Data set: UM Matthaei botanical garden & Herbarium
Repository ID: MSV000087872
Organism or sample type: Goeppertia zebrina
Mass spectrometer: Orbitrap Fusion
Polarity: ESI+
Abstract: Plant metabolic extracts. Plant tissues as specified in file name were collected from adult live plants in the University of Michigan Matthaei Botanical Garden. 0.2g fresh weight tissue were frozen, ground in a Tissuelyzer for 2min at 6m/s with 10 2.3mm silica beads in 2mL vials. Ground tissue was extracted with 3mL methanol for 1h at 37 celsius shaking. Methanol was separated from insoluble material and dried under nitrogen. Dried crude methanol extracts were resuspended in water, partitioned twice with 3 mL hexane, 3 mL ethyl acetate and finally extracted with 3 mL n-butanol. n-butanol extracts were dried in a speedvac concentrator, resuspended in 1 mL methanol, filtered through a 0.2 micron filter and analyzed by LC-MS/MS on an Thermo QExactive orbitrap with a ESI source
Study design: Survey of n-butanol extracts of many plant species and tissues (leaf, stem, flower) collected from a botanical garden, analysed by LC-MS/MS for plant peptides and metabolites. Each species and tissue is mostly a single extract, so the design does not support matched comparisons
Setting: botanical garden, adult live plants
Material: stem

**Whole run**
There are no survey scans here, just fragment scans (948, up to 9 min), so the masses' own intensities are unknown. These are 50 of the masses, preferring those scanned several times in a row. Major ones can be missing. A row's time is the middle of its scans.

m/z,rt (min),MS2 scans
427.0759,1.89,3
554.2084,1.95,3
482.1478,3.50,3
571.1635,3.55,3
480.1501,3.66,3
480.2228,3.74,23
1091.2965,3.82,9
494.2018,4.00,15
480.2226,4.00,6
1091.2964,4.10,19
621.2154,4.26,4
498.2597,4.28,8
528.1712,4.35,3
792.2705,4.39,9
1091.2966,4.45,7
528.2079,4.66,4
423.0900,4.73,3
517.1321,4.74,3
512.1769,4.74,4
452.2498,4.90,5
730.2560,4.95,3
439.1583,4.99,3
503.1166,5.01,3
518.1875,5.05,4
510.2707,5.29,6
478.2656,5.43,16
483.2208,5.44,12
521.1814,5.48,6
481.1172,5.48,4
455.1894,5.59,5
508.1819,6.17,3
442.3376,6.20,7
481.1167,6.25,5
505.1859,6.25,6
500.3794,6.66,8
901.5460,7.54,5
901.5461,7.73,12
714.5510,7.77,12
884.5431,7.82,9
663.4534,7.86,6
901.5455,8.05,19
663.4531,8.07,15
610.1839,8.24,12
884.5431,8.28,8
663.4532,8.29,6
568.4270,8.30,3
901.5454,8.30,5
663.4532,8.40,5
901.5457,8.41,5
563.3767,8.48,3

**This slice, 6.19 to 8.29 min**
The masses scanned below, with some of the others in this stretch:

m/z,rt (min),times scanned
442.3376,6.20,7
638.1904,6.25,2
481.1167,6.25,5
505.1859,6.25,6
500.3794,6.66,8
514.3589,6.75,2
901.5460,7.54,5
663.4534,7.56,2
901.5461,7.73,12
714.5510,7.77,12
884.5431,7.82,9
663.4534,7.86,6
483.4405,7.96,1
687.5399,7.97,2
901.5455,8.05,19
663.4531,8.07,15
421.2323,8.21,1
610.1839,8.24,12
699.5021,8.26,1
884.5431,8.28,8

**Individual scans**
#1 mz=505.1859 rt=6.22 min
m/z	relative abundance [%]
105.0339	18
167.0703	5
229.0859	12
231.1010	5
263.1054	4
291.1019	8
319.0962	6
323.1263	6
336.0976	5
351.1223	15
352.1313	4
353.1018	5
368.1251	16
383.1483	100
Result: Best ion formula, uncertain: C29H29O8+.
Assigned peaks: m/z 105.0339 C7H5O+; m/z 167.0703 C9H11O3+; m/z 229.0859 C14H13O3+; m/z 231.1010 C14H15O3+; m/z 291.1019 C19H15O3+; m/z 319.0962 C20H15O4+ loss of C9H14O4; m/z 351.1223 C21H19O5+ loss of C8H10O3; m/z 353.1018 C20H17O6+ loss of C9H12O2; m/z 368.1251 C21H20O6+•; m/z 383.1483 C22H23O6+ loss of C7H6O2

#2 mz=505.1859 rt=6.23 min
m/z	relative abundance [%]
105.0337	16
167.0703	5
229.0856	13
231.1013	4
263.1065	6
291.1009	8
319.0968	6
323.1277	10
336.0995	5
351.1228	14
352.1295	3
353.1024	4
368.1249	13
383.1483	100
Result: Best ion formula, uncertain: C29H29O8+.
Assigned peaks: m/z 105.0337 C7H5O+; m/z 167.0703 C9H11O3+; m/z 229.0856 C14H13O3+; m/z 231.1013 C14H15O3+; m/z 263.1065 C18H15O2+; m/z 291.1009 C19H15O3+; m/z 319.0968 C20H15O4+ loss of C9H14O4; m/z 323.1277 C20H19O4+ loss of C9H10O4; m/z 351.1228 C21H19O5+ loss of C8H10O3; m/z 368.1249 C21H20O6+•; m/z 383.1483 C22H23O6+ loss of C7H6O2

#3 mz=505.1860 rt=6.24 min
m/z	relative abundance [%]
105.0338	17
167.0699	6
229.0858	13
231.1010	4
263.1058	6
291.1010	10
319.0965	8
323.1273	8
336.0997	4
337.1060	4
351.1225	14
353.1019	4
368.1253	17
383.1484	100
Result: Best ion formula, uncertain: C29H29O8+.
Assigned peaks: m/z 105.0338 C7H5O+; m/z 167.0699 C9H11O3+; m/z 229.0858 C14H13O3+; m/z 231.1010 C14H15O3+; m/z 263.1058 C18H15O2+; m/z 291.1010 C19H15O3+; m/z 319.0965 C20H15O4+ loss of C9H14O4; m/z 323.1273 C20H19O4+ loss of C9H10O4; m/z 351.1225 C21H19O5+ loss of C8H10O3; m/z 368.1253 C21H20O6+•; m/z 383.1484 C22H23O6+ loss of C7H6O2

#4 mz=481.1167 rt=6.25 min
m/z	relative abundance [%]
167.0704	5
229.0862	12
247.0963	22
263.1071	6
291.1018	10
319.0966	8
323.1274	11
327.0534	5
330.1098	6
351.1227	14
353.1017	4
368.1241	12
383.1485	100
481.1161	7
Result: Composition C22H25O10S+; not identified further.
Assigned peaks: m/z 167.0704 C9H11O3+; m/z 229.0862 C14H13O3+; m/z 247.0963 C14H15O4+; m/z 263.1071 C18H15O2+; m/z 291.1018 C19H15O3+; m/z 319.0966 C20H15O4+; m/z 323.1274 C20H19O4+ loss of C2H6O6S; m/z 327.0534 C14H15O7S+ loss of C8H10O3; m/z 351.1227 C21H19O5+; m/z 353.1017 C20H17O6+; m/z 368.1241 C21H20O6+•; m/z 383.1485 C22H23O6+ loss of H2O4S; m/z 481.1161 C22H25O10S+ (precursor)

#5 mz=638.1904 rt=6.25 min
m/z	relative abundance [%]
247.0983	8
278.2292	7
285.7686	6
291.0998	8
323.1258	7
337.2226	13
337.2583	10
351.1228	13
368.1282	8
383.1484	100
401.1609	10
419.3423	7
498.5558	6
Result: Best ion formula, uncertain: C33H33KN3O8+. Another ion of the same compound would help confirm this.
Assigned peaks: m/z 291.0998 C14H20KO4+; m/z 351.1228 C21H19O5+; m/z 368.1282 C24H18NO3+

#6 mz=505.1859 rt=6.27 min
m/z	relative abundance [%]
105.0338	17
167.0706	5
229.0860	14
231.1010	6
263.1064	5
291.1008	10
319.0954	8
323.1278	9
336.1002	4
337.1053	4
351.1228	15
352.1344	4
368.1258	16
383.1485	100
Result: Best ion formula, uncertain: C29H29O8+.
Assigned peaks: m/z 105.0338 C7H5O+; m/z 167.0706 C9H11O3+; m/z 229.0860 C14H13O3+; m/z 231.1010 C14H15O3+; m/z 263.1064 C18H15O2+; m/z 291.1008 C19H15O3+; m/z 319.0954 C20H15O4+ loss of C9H14O4; m/z 323.1278 C20H19O4+ loss of C9H10O4; m/z 351.1228 C21H19O5+ loss of C8H10O3; m/z 368.1258 C21H20O6+•; m/z 383.1485 C22H23O6+ loss of C7H6O2

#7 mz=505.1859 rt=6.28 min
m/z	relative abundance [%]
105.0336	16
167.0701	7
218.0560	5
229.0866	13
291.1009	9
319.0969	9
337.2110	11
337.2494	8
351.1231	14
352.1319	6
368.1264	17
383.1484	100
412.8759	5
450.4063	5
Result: Best ion formula, uncertain: C29H29O8+.
Assigned peaks: m/z 105.0336 C7H5O+; m/z 167.0701 C9H11O3+; m/z 229.0866 C14H13O3+; m/z 291.1009 C19H15O3+; m/z 319.0969 C20H15O4+ loss of C9H14O4; m/z 351.1231 C21H19O5+ loss of C8H10O3; m/z 368.1264 C21H20O6+•; m/z 383.1484 C22H23O6+ loss of C7H6O2

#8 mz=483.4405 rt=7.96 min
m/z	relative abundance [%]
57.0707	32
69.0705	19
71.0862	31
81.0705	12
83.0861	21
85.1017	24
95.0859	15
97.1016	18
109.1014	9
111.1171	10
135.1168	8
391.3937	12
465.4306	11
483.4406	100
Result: Tentatively the lipid MG 27:1 (C30H58O4, [M+H]+).
Assigned peaks: m/z 57.0707 C4H9+; m/z 69.0705 C5H9+; m/z 71.0862 C5H11+; m/z 81.0705 C6H9+; m/z 83.0861 C6H11+; m/z 85.1017 C6H13+; m/z 95.0859 C7H11+; m/z 97.1016 C7H13+; m/z 109.1014 C8H13+; m/z 111.1171 C8H15+; m/z 135.1168 C10H15+; m/z 391.3937 C27H51O+ loss of C3H8O3; m/z 465.4306 C30H57O3+ loss of H2O; m/z 483.4406 C30H59O4+ (precursor)

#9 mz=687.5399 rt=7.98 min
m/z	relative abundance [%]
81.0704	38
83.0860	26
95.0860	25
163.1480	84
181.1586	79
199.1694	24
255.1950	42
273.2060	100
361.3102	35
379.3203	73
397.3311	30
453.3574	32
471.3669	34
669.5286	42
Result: Ion C39H75O9+, likely [M+H]+ of C39H74O9; structure open.
Assigned peaks: m/z 81.0704 C6H9+; m/z 83.0860 C6H11+; m/z 95.0860 C7H11+; m/z 163.1480 C12H19+; m/z 181.1586 C12H21O+; m/z 199.1694 C12H23O2+; m/z 255.1950 C15H27O3+; m/z 273.2060 C15H29O4+; m/z 361.3102 C24H41O2+; m/z 379.3203 C24H43O3+; m/z 397.3311 C24H45O4+; m/z 453.3574 C27H49O5+; m/z 471.3669 C27H51O6+; m/z 669.5286 C39H73O8+ loss of H2O

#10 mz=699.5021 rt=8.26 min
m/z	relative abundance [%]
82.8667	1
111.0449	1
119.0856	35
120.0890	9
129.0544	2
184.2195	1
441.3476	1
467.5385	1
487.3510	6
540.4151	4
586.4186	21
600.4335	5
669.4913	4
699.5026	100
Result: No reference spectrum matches. No confident formula. Losses from the precursor: CH2O to 669.4913. Low-mass fragments fit 119.0856 C9H11+.

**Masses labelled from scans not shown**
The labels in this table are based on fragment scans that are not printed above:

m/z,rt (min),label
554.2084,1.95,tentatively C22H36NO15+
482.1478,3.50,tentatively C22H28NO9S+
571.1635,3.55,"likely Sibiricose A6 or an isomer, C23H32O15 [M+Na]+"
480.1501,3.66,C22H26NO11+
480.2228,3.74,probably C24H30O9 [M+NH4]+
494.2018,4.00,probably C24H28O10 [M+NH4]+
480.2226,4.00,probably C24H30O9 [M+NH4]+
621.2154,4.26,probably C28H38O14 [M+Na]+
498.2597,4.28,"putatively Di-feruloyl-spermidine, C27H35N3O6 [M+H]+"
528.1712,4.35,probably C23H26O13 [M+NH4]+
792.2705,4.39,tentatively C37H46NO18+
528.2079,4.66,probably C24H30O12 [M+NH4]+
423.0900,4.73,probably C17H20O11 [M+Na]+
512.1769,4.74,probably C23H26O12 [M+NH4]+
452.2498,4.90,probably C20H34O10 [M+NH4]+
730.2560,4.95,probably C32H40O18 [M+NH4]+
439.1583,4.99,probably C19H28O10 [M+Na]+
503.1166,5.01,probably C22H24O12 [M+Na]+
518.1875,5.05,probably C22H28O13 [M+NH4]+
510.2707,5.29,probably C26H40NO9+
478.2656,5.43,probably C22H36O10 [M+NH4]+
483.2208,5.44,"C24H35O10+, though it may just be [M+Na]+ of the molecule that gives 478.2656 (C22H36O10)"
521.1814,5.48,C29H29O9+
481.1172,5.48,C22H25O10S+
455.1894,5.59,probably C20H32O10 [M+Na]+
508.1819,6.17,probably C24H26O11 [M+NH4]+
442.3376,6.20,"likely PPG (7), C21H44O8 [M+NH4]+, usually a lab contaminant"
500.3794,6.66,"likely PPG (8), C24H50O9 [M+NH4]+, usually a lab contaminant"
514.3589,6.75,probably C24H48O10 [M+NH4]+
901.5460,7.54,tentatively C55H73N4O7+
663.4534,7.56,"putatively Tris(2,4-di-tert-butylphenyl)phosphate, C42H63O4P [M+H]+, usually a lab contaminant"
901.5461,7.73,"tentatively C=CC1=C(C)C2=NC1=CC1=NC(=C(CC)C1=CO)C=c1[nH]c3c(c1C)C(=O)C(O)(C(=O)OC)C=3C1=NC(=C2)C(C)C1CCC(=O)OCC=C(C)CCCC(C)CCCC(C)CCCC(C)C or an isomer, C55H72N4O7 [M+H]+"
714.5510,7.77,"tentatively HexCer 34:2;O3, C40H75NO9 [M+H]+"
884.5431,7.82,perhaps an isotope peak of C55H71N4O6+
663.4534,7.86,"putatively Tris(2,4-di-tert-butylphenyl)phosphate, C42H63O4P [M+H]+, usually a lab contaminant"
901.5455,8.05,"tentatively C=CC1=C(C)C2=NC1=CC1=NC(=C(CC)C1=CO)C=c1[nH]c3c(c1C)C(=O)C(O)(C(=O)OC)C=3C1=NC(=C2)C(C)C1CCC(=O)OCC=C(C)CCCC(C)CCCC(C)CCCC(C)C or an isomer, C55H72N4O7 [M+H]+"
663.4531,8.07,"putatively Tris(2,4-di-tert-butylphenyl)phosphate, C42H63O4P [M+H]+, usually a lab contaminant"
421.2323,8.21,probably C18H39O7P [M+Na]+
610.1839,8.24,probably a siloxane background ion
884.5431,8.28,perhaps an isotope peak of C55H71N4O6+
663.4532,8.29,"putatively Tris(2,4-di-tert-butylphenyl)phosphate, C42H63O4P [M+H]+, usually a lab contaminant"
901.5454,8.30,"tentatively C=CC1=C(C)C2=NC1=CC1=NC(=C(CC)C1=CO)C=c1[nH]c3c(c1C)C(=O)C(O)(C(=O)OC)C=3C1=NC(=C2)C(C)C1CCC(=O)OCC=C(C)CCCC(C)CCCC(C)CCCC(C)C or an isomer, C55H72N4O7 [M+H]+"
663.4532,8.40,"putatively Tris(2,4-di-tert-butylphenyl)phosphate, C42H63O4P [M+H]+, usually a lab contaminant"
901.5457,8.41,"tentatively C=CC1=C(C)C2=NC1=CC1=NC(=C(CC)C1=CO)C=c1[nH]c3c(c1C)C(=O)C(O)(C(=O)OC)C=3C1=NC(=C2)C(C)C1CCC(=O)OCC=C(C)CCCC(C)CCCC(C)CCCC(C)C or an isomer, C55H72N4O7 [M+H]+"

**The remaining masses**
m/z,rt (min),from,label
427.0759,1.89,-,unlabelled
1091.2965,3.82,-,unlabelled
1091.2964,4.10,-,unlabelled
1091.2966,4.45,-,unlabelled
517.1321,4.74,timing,probably [M+Na]+ of the molecule that gives 512.1769 (C23H26O12)
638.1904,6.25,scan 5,tentatively C33H33KN3O8+
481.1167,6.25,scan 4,C22H25O10S+
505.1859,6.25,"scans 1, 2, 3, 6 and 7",tentatively C29H29O8+
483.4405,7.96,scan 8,"tentatively MG 27:1, C30H58O4 [M+H]+"
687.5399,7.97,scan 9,probably C39H74O9 [M+H]+
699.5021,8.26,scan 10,unlabelled
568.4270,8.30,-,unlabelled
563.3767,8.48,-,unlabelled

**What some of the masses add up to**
- At 4.74 min, 2 masses probably come from one molecule, C23H26O12: 512.1769 [M+NH4]+ and 517.1321 [M+Na]+.